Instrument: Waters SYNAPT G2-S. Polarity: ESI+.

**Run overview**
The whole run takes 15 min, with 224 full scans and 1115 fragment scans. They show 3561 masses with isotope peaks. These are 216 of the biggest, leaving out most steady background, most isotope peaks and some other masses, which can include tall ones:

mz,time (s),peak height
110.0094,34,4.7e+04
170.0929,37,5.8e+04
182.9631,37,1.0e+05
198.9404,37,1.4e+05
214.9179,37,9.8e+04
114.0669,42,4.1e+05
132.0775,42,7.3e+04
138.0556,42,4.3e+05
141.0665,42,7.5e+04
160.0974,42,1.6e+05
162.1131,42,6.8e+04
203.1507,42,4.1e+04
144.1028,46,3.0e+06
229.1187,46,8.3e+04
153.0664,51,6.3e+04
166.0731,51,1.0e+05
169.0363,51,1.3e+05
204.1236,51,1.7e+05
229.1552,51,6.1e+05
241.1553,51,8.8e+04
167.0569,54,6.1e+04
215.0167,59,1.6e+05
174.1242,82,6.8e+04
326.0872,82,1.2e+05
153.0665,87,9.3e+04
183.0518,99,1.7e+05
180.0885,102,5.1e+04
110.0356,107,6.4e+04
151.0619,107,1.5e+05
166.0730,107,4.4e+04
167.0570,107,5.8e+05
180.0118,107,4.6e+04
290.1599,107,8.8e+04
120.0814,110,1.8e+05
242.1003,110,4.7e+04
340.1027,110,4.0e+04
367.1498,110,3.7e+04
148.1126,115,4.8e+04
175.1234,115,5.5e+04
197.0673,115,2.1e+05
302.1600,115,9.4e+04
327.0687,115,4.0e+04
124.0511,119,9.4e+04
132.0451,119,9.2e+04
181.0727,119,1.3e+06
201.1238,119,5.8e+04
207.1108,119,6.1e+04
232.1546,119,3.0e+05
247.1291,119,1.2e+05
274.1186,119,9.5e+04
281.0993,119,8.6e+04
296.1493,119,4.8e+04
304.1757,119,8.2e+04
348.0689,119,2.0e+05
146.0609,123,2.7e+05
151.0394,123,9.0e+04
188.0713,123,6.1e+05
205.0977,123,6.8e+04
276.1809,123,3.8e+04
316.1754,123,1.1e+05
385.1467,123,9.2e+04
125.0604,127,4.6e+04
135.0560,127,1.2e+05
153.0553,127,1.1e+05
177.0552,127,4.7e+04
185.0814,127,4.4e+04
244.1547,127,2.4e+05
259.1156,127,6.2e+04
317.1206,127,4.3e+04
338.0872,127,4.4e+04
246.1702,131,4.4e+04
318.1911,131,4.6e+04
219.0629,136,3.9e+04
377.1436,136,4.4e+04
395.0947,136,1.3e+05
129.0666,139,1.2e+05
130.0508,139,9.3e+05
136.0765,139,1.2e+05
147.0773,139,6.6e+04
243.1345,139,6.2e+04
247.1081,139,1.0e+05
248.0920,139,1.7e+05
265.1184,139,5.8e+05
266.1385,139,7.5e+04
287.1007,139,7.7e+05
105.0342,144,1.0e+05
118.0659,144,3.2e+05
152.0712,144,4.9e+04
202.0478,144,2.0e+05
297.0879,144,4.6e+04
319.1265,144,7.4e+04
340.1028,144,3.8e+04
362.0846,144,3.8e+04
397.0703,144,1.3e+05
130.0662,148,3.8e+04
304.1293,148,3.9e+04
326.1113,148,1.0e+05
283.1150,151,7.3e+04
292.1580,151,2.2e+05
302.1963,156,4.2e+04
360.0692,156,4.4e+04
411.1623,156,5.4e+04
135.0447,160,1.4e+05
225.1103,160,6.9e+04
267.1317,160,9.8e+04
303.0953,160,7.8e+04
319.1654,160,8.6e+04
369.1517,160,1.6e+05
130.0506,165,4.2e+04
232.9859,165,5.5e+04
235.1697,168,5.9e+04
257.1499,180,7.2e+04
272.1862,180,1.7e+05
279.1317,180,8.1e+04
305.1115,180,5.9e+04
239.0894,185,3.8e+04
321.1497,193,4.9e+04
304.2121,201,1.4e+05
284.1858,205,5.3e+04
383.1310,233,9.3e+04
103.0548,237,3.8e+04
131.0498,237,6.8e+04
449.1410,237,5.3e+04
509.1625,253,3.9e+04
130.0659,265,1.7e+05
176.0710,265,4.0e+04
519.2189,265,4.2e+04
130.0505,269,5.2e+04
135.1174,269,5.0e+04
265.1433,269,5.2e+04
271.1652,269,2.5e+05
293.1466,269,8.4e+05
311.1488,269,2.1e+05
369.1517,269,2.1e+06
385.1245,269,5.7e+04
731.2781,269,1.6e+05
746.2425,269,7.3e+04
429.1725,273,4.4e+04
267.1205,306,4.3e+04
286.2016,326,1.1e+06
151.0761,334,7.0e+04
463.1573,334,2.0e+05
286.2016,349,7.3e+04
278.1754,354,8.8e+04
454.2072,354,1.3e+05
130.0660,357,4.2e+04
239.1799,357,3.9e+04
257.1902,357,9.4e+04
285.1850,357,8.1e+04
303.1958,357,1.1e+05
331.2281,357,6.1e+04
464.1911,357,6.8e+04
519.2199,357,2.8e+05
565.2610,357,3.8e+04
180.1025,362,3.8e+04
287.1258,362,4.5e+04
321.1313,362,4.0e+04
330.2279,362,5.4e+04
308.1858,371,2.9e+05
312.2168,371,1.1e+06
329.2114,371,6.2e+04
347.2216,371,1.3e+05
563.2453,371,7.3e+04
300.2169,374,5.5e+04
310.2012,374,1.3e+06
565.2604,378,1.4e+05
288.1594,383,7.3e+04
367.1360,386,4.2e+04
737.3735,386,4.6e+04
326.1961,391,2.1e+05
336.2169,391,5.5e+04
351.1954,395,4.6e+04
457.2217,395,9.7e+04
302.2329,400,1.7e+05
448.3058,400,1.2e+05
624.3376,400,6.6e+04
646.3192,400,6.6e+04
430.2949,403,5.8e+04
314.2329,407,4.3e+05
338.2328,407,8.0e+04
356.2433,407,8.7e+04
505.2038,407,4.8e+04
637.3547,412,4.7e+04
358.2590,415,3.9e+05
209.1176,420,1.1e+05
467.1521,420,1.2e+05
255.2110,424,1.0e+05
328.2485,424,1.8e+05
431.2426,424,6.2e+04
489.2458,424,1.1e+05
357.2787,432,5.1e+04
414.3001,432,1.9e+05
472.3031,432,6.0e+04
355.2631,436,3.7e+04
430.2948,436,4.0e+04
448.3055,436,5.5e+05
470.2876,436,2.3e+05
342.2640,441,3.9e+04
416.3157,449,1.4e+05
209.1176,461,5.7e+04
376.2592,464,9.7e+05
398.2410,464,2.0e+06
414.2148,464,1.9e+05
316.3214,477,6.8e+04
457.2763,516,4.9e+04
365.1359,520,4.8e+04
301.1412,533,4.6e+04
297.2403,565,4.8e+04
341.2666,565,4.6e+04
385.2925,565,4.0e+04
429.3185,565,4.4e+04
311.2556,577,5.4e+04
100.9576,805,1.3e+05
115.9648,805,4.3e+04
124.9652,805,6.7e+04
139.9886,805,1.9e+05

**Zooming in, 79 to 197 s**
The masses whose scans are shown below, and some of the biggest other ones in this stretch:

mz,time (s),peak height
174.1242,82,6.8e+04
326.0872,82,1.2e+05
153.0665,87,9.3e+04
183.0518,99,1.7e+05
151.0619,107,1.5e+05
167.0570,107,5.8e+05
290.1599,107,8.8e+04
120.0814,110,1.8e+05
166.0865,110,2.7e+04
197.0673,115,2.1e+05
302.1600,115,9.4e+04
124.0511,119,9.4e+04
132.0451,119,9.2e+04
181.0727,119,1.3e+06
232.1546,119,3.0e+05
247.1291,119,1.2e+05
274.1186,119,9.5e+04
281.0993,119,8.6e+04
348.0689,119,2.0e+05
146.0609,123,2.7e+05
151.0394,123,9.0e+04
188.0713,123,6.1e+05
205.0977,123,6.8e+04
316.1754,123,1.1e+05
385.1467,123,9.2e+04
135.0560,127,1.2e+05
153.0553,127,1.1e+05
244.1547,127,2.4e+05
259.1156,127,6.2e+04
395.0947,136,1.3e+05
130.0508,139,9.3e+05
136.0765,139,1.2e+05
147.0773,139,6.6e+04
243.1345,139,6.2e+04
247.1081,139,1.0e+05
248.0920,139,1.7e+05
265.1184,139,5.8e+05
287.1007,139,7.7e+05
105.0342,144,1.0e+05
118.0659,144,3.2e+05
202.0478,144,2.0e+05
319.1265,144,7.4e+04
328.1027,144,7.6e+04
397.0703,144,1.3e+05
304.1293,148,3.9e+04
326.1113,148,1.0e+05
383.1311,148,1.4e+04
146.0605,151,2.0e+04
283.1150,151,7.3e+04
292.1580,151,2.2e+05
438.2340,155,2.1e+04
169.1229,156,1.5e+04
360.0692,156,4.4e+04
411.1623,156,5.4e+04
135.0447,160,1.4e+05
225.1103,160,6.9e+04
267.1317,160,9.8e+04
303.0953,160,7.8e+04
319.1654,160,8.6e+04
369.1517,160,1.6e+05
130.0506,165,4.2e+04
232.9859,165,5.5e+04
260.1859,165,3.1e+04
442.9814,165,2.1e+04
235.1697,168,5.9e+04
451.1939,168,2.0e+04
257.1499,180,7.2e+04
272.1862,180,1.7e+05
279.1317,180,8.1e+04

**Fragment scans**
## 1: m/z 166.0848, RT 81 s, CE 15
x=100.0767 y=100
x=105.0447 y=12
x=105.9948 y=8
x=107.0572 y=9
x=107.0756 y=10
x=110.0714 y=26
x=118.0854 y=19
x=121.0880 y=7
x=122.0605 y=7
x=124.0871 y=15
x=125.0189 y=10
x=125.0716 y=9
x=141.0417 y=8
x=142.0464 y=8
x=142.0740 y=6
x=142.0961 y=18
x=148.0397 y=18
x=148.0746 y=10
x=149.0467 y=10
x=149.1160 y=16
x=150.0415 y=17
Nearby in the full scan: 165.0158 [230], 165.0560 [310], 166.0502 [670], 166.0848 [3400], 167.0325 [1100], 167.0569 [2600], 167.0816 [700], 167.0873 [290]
Likely formula C9H11NO2 ([M+H]+, ion C9H12NO2+). A better scan would help confirm this.
Fragment ions:
  m/z 148.0746 C9H10NO+
  m/z 122.0605 C7H8NO+
  m/z 100.0767 C5H10NO+

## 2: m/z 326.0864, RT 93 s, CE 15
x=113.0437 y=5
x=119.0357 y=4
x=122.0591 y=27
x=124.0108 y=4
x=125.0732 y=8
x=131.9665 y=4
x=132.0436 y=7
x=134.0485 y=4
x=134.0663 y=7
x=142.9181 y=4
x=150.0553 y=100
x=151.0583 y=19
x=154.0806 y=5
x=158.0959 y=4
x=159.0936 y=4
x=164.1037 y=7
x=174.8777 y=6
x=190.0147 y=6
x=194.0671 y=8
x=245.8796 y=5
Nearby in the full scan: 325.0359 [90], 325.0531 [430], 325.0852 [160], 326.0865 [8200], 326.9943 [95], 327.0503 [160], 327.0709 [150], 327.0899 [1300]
Tentative composition C14H16NO8+.
Fragment ions:
  m/z 194.0671 C6H12NO6+
  m/z 158.0959 C11H12N+
  m/z 150.0553 C8H8NO2+
  m/z 132.0436 C8H6NO+
  m/z 122.0591 C7H8NO+

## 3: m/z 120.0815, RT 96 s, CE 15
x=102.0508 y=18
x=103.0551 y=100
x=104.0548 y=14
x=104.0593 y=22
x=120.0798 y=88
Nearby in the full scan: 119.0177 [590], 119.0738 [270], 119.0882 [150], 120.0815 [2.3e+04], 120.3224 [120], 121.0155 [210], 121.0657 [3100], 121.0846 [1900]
Tentative composition C8H10N+. A better scan would help confirm this.
Fragment ions:
  m/z 120.0798 precursor
  m/z 103.0551 C8H7+

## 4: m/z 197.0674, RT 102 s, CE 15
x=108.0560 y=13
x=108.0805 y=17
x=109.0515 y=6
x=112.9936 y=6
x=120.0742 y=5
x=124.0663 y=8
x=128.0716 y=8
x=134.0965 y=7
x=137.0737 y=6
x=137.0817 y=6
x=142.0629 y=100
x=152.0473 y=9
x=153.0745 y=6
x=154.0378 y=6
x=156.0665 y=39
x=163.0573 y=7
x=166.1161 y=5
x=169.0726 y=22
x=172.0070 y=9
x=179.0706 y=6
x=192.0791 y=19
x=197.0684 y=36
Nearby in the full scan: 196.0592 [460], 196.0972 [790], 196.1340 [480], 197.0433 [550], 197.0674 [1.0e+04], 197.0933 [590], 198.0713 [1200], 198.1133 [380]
Composition C7H9N4O3+; not identified further. A better scan would help confirm this. Some main peaks are unassigned, so the spectrum may be mixed.

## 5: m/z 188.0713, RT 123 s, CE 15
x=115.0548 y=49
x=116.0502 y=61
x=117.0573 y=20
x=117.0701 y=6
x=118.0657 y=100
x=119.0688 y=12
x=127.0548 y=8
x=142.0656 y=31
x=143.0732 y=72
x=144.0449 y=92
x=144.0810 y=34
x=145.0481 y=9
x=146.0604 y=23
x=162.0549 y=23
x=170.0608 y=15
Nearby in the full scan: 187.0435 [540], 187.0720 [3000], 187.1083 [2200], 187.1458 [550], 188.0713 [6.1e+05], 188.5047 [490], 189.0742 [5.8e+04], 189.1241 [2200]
Composition C11H10NO2+; not identified further.
Fragment ions:
  m/z 170.0608 C11H8NO+
  m/z 162.0549 C9H8NO2+
  m/z 146.0604 C9H8NO+
  m/z 144.0810 C10H10N+
  m/z 144.0449 C9H6NO+
  m/z 142.0656 C10H8N+
  m/z 127.0548 C10H7+
  m/z 118.0657 C8H8N+
  m/z 117.0701 C9H9+
  m/z 116.0502 C8H6N+
  m/z 115.0548 C9H7+

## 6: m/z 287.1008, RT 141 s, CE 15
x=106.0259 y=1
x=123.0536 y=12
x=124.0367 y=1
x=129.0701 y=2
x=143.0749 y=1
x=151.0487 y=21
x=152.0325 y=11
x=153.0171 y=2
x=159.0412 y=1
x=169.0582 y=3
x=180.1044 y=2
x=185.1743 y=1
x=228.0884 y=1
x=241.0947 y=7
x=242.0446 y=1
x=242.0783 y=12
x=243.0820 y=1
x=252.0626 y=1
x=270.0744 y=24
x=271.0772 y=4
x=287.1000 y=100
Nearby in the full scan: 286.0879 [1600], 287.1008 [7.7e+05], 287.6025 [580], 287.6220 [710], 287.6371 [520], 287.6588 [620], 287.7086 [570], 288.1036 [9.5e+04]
C13H16N2O4, seen as [M+Na]+; assigned to Phenylacetylglutamine, NC(=O)CCC(NC(=O)Cc1ccccc1)C(=O)O. Class: Carboxylic acids and derivatives.
Chance of each structure for C13H16N2O4 [M+Na]+:
  0.91 Phenylacetylglutamine, NC(=O)CCC(NC(=O)Cc1ccccc1)C(=O)O
  0.09 none of these
Fragment ions:
  m/z 287.1000 precursor
  m/z 270.0744 C13H13NNaO4+
  m/z 242.0783 C12H13NNaO3+
  m/z 242.0446 C11H9NNaO4+
  m/z 241.0947 C12H14N2NaO2+
  m/z 169.0582 C5H10N2NaO3+
  m/z 152.0325 C5H7NNaO3+
  m/z 151.0487 C5H8N2NaO2+
  m/z 129.0701 C10H9+
  m/z 124.0367 C4H7NNaO2+
  m/z 123.0536 C4H8N2NaO+
  m/z 106.0259 C4H5NNaO+

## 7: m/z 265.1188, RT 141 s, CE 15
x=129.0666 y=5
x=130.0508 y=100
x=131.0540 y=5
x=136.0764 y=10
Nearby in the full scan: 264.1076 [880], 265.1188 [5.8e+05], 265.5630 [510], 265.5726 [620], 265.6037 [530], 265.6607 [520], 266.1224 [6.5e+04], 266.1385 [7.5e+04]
Appears at about the same time as scan 6, and together they fit one molecule, C13H16N2O4, as [M+Na]+ there and [M+H]+ here. C13H16N2O4, seen as [M+H]+; assigned to Phenylacetylglutamine, NC(=O)CCC(NC(=O)Cc1ccccc1)C(=O)O.
Chance of each structure for C13H16N2O4 [M+H]+:
  0.94 Phenylacetylglutamine, NC(=O)CCC(NC(=O)Cc1ccccc1)C(=O)O
  0.06 none of these
Fragment ions:
  m/z 136.0764 C8H10NO+ (*NC(=O)Cc1ccccc1)
  m/z 130.0508 C5H8NO3+ (*C(CCC(N)=O)C(=O)O)
  m/z 129.0666 C5H9N2O2+

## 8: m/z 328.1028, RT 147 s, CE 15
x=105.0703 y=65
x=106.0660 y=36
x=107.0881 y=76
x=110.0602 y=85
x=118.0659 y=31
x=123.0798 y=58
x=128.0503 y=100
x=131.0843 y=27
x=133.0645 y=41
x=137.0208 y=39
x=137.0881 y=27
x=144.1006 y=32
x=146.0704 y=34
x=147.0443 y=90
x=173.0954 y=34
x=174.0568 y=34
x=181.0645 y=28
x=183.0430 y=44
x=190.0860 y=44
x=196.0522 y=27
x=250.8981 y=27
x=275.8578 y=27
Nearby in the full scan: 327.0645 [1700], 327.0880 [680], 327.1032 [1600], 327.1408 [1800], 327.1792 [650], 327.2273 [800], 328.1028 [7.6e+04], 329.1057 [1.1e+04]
Likely formula C14H17NO8 ([M+H]+, ion C14H18NO8+). A better scan would help confirm this.
Chance of each structure for C14H17NO8 [M+H]+:
  0.10 Acetaminophen glucuronide, CC(=O)Nc1ccc(OC2OC(C(=O)O)C(O)C(O)C2O)cc1
  0.05 CC(=O)Nc1ccccc1OC1OC(C(=O)O)C(O)C(O)C1O
  0.85 none of these
Fragment ions:
  m/z 190.0860 C11H12NO2+
  m/z 183.0430 C12H7O2+
  m/z 181.0645 C13H9O+
  m/z 173.0954 C12H13O+
  m/z 147.0443 C9H7O2+
  m/z 144.1006 C7H14NO2+
  m/z 133.0645 C9H9O+
  m/z 131.0843 C10H11+
  m/z 128.0503 C9H6N+
  m/z 123.0798 C8H11O+
  m/z 118.0659 C8H8N+
  m/z 110.0602 C6H8NO+
  m/z 106.0660 C7H8N+
  m/z 105.0703 C8H9+

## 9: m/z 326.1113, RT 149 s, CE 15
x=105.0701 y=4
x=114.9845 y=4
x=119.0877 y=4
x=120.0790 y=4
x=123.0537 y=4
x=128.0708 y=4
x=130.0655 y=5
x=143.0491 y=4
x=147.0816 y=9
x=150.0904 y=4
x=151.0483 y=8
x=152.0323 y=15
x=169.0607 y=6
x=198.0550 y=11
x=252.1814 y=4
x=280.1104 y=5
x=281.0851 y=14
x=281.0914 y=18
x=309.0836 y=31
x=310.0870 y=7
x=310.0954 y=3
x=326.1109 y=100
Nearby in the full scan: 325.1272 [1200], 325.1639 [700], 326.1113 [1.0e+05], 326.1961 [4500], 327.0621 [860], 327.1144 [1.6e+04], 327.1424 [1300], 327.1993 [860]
[M+Na]+ of C15H17N3O4, probably indol-3-ylacetylglutamine, NC(=O)CCC(NC(=O)Cc1c[nH]c2ccccc12)C(=O)O. Class: Carboxylic acids and derivatives. A better scan would help confirm this.
Chance of each structure for C15H17N3O4 [M+Na]+:
  0.70 indol-3-ylacetylglutamine, NC(=O)CCC(NC(=O)Cc1c[nH]c2ccccc12)C(=O)O
  0.03 NC(=O)CCC(NC(=O)Cc1cc2ccccc2[nH]1)C(=O)O
  0.27 none of these
Fragment ions:
  m/z 326.1109 precursor
  m/z 309.0836 C15H14N2NaO4+
  m/z 281.0914 C14H14N2NaO3+
  m/z 198.0550 C12H8NO2+
  m/z 169.0607 C7H9N2O3+
  m/z 152.0323 C5H7NNaO3+
  m/z 151.0483 C5H8N2NaO2+
  m/z 147.0816 C10H11O+
  m/z 143.0491 C10H7O+
  m/z 130.0655 C9H8N+ indolylmethyl (quinolinium)
  m/z 128.0708 C6H10NO2+
  m/z 123.0537 C4H8N2NaO+
  m/z 120.0790 C6H11NNa+
  m/z 105.0701 C8H9+

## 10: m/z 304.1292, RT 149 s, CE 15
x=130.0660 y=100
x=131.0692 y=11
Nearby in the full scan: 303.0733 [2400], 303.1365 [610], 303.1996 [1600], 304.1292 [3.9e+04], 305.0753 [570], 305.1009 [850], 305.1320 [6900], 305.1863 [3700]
Appears at about the same time as scan 9, and the two masses fit one molecule, C15H17N3O4, as [M+Na]+ there and [M+H]+ here. The ion is then C15H18N3O4+.
Chance of each structure for C15H17N3O4 [M+H]+:
  0.21 indol-3-ylacetylglutamine, NC(=O)CCC(NC(=O)Cc1c[nH]c2ccccc12)C(=O)O
  0.03 NC(=O)C(CCC(=O)O)NC(=O)Cc1c[nH]c2ccccc12 (in silico)
  0.76 none of these
Fragment ions:
  m/z 130.0660 C9H8N+

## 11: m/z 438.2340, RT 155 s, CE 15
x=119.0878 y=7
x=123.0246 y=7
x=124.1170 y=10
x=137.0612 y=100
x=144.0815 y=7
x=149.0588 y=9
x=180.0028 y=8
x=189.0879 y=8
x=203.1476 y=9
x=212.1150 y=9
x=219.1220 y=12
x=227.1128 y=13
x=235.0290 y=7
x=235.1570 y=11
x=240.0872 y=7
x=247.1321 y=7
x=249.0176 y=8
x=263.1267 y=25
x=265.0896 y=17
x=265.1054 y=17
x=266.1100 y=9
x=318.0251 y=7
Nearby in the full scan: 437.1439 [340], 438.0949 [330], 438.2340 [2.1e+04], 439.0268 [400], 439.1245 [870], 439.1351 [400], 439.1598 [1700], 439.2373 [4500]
Neutral losses: C8H13NO5 to 235.1570. Low-mass fragments fit 144.0815 C10H10N+.

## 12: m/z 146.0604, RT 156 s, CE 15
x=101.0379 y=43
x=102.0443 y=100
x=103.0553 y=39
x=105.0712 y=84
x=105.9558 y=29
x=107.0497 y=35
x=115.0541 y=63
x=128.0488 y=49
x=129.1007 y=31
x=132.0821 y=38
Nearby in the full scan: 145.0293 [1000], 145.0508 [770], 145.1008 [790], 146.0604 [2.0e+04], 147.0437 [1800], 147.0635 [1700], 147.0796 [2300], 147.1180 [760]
Tentative composition C9H8NO+. Some main peaks are unassigned, so the spectrum may be mixed.

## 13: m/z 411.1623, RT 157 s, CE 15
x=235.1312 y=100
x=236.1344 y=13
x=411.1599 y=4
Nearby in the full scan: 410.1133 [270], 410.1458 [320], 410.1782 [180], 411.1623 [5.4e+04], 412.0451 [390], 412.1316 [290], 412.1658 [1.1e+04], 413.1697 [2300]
Neutral losses: C6H8O6 to 235.1312.

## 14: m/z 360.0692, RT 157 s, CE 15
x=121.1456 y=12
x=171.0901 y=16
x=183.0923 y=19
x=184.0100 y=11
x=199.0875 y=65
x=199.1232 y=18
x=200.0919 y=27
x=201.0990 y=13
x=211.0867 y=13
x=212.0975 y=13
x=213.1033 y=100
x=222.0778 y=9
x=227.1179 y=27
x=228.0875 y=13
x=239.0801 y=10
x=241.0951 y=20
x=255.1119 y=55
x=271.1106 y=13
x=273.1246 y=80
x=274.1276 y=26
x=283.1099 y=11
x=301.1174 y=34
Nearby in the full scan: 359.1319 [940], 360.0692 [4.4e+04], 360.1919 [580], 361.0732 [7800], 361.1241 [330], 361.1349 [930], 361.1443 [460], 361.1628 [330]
Reads as metal adduct ion.

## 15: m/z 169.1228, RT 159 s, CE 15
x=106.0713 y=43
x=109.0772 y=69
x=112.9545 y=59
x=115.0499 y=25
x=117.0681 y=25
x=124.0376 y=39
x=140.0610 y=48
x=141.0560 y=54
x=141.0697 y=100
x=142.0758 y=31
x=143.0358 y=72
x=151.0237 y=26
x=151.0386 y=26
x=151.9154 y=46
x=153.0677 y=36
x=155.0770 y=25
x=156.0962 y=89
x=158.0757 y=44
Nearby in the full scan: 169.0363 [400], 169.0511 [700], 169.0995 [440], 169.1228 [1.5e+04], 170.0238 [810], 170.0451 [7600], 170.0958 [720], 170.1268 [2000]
Tentative composition C10H17O2+. A better scan would help confirm this. Some main peaks are unassigned, so the spectrum may be mixed.

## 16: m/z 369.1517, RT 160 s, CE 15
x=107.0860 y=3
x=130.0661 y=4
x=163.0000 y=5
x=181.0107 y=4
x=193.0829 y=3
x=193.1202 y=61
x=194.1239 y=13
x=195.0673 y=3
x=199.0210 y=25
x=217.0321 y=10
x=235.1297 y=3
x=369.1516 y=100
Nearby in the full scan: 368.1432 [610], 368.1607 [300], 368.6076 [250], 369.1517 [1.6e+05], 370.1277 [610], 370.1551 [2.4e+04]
Likely formula C16H26O8 ([M+Na]+, ion C16H26NaO8+).
Fragment ions:
  m/z 369.1516 precursor
  m/z 235.1297 C12H20NaO3+
  m/z 217.0321 C6H10NaO7+
  m/z 199.0210 C6H8NaO6+
  m/z 193.1202 C10H18NaO2+
  m/z 193.0829 C9H14NaO3+
  m/z 181.0107 C6H6NaO5+
  m/z 163.0000 C6H4NaO4+
  m/z 107.0860 C8H11+

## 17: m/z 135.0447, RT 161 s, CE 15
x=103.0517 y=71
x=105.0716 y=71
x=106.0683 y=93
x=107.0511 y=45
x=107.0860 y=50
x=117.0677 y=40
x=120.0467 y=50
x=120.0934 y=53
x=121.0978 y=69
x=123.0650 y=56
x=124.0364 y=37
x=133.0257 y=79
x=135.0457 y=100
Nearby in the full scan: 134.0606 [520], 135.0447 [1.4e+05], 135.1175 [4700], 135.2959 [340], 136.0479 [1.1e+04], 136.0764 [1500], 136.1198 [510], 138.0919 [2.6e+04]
Tentative composition C8H7O2+. A better scan would help confirm this. Some main peaks are unassigned, so the spectrum may be mixed.

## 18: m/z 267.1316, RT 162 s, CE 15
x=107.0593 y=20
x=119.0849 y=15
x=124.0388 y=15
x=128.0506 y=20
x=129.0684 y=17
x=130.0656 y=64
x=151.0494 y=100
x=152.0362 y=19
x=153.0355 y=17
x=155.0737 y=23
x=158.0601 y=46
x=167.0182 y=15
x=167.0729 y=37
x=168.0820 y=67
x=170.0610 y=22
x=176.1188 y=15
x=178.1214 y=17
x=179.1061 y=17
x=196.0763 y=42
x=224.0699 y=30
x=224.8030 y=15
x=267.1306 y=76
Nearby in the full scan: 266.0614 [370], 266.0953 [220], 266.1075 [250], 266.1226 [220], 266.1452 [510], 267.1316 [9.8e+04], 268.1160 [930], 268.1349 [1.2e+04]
Tentative composition C11H20N2NaO4+. A better scan would help confirm this. Some main peaks are unassigned, so the spectrum may be mixed.

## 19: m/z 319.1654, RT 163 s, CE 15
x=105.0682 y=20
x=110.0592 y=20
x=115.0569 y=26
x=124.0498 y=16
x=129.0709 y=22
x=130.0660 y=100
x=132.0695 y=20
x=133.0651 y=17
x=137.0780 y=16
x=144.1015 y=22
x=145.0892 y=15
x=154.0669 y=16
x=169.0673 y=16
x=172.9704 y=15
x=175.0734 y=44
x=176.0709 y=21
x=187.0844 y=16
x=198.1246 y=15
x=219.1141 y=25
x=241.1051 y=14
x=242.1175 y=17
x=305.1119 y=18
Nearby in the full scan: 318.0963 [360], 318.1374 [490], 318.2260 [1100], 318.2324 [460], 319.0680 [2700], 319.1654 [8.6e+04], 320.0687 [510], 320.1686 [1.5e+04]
Likely formula C17H22N2O4 ([M+H]+, ion C17H23N2O4+). A better scan would help confirm this.
Fragment ions:
  m/z 242.1175 C15H16NO2+
  m/z 219.1141 C12H15N2O2+
  m/z 176.0709 C10H10NO2+
  m/z 144.1015 C7H14NO2+
  m/z 133.0651 C9H9O+
  m/z 130.0660 C9H8N+
  m/z 129.0709 C10H9+
  m/z 110.0592 C6H8NO+

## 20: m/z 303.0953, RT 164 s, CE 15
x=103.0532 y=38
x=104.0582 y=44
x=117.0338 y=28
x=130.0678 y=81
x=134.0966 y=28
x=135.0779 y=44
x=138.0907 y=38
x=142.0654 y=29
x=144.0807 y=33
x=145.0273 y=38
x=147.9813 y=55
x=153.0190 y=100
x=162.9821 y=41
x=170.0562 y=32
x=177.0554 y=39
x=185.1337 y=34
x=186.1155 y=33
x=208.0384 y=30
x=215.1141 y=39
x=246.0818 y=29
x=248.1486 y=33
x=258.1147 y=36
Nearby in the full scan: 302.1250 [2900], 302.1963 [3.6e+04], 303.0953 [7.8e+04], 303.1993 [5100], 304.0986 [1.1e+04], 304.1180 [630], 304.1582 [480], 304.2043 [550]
Low-mass fragments fit 144.0807 C10H10N+, 142.0654 C10H8N+, 134.0966 C9H12N+.

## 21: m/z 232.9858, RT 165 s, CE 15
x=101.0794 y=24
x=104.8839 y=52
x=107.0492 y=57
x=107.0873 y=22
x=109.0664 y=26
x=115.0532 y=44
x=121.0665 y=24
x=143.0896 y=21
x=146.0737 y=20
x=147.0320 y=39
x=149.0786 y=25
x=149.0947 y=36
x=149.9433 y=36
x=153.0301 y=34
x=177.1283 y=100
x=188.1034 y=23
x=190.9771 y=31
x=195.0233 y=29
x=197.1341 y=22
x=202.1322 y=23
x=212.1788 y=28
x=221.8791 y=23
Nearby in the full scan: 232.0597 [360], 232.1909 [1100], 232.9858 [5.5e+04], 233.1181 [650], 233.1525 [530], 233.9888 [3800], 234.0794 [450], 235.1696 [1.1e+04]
Neutral losses: SO3 to 153.0301.

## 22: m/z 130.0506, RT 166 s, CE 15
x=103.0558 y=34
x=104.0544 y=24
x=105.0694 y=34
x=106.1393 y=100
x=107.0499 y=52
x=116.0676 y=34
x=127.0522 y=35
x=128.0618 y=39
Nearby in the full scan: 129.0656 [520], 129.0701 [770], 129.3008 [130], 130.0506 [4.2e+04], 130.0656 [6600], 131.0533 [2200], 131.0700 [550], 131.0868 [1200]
Tentative composition C5H8NO3+. A better scan would help confirm this. Some main peaks are unassigned, so the spectrum may be mixed.

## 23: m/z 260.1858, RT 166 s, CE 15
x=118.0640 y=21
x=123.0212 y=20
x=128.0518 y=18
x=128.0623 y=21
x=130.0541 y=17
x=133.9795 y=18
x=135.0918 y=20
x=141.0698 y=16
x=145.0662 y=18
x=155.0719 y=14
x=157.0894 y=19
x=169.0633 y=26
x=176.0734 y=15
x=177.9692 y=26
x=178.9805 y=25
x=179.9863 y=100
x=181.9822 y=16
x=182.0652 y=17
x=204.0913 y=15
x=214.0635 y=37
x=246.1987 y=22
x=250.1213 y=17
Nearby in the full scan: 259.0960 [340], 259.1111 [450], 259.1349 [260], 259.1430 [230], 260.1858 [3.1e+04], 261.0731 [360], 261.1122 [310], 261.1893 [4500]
No annotation.

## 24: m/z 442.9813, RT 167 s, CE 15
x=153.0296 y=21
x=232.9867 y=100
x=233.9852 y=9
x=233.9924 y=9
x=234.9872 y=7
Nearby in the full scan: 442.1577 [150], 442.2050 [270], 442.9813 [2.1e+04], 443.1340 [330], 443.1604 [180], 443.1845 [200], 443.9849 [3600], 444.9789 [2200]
Reads as inorganic or metal-containing ion.

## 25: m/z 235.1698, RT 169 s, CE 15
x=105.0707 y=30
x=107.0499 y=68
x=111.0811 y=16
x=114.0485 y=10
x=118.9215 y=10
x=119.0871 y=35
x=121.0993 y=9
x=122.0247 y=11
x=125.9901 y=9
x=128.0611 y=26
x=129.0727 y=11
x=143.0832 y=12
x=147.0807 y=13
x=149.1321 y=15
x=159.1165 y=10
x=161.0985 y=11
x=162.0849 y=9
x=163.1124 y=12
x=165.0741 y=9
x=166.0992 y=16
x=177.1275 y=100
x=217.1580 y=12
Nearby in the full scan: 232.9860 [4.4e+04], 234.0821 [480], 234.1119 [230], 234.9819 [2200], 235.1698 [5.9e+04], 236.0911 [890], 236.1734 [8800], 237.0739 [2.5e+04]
Composition C15H23O2+; not identified further.
Chance of each structure:
  0.14 Curcumenone, CC(=O)CCC1C2CC(=C(C)C)C(=O)CC12C as [M+H]+
  0.03 CC(=O)CCC1C2CC(C(C)(C)O)C(=O)CC12C as [M+H-H2O]+
  0.03 C=C1COC2CC3(C)C(CCC(C)=O)C3CC12 as [M+H]+
  0.80 none of these
Fragment ions:
  m/z 217.1580 C15H21O+
  m/z 177.1275 C12H17O+
  m/z 163.1124 C11H15O+
  m/z 159.1165 C12H15+
  m/z 149.1321 C11H17+
  m/z 147.0807 C10H11O+
  m/z 111.0811 C7H11O+
  m/z 107.0499 C7H7O+
  m/z 105.0707 C8H9+

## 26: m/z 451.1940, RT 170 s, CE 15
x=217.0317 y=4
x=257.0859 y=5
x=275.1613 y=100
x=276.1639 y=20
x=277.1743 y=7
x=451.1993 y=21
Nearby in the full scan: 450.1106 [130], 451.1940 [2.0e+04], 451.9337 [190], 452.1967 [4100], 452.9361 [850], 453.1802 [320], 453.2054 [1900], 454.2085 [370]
Tentative composition C21H32NaO9+.
Fragment ions:
  m/z 451.1993 precursor
  m/z 275.1613 C15H24NaO3+
  m/z 257.0859 C8H17O9+
  m/z 217.0317 C6H10NaO7+

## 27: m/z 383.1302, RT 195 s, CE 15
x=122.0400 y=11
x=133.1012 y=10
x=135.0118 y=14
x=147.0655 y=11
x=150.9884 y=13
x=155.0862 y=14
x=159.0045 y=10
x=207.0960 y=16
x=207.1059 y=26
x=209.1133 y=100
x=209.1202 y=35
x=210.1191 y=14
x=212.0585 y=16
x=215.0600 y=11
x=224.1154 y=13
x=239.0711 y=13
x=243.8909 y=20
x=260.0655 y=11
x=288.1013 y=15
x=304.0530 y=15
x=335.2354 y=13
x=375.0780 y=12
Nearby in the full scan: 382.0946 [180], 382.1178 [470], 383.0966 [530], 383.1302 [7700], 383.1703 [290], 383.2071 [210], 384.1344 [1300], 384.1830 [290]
Low-mass fragments fit 155.0862 C12H11+, 133.1012 C10H13+.

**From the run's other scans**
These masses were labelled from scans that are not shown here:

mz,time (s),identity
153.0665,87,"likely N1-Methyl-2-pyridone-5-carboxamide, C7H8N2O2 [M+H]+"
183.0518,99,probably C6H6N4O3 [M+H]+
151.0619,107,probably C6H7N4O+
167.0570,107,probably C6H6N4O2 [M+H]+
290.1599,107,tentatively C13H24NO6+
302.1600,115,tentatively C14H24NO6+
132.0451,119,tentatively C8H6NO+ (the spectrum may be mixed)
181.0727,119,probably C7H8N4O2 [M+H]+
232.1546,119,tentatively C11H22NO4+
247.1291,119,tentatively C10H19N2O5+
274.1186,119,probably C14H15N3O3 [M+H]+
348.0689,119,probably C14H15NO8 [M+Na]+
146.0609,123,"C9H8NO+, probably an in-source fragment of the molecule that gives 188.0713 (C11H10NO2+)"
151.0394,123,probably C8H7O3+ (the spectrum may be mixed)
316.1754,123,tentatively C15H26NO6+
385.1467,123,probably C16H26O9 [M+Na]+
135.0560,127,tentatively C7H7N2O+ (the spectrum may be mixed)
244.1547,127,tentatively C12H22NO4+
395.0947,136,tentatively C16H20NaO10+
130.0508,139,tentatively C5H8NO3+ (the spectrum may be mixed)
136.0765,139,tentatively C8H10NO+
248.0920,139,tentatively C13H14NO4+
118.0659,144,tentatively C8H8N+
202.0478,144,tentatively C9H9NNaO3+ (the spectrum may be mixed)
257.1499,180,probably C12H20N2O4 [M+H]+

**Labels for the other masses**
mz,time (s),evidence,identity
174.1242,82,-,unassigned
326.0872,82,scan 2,tentatively C14H16NO8+
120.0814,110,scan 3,tentatively C8H10N+
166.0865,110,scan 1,probably C9H11NO2 [M+H]+
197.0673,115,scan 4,probably C7H9N4O3+ (the spectrum may be mixed)
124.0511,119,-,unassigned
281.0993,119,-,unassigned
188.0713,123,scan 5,C11H10NO2+
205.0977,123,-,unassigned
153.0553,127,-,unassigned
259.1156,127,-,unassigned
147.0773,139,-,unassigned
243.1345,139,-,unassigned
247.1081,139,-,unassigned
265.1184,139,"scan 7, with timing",probably [M+H]+ of the molecule that gives 287.1007 (Phenylacetylglutamine)
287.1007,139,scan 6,"Phenylacetylglutamine, C13H16N2O4 [M+Na]+"
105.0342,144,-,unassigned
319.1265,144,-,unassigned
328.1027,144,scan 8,probably C14H17NO8 [M+H]+
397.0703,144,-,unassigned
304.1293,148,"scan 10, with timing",probably [M+H]+ of the molecule that gives 326.1113 (likely indol-3-ylacetylglutamine)
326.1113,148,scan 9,"likely indol-3-ylacetylglutamine, C15H17N3O4 [M+Na]+"
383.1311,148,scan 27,unassigned
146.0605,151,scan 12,tentatively C9H8NO+ (the spectrum may be mixed)
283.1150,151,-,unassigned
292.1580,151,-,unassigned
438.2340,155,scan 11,unassigned
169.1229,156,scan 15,tentatively C10H17O2+ (the spectrum may be mixed)
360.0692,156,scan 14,probably a metal adduct ion
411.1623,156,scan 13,unassigned
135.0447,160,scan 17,tentatively C8H7O2+ (the spectrum may be mixed)
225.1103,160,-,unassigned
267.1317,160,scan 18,tentatively C11H20N2NaO4+ (the spectrum may be mixed)
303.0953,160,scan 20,unassigned
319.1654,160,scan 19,probably C17H22N2O4 [M+H]+
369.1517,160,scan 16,probably C16H26O8 [M+Na]+
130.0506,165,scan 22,tentatively C5H8NO3+ (the spectrum may be mixed)
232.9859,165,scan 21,unassigned
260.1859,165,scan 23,unassigned
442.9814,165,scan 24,probably an inorganic or metal-containing ion
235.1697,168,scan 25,C15H23O2+
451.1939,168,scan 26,tentatively C21H32NaO9+
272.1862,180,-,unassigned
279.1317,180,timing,probably [M+Na]+ of the molecule that gives 257.1499 (C12H20N2O4)

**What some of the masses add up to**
- At 139 s, 2 masses probably come from one molecule, Phenylacetylglutamine (C13H16N2O4): 287.1007 [M+Na]+ and 265.1184 [M+H]+.
- At 148 s, 2 masses probably come from one molecule, likely indol-3-ylacetylglutamine (C15H17N3O4): 326.1113 [M+Na]+ and 304.1293 [M+H]+.
- At 180 s, 2 masses probably come from one molecule, C12H20N2O4: 257.1499 [M+H]+ and 279.1317 [M+Na]+.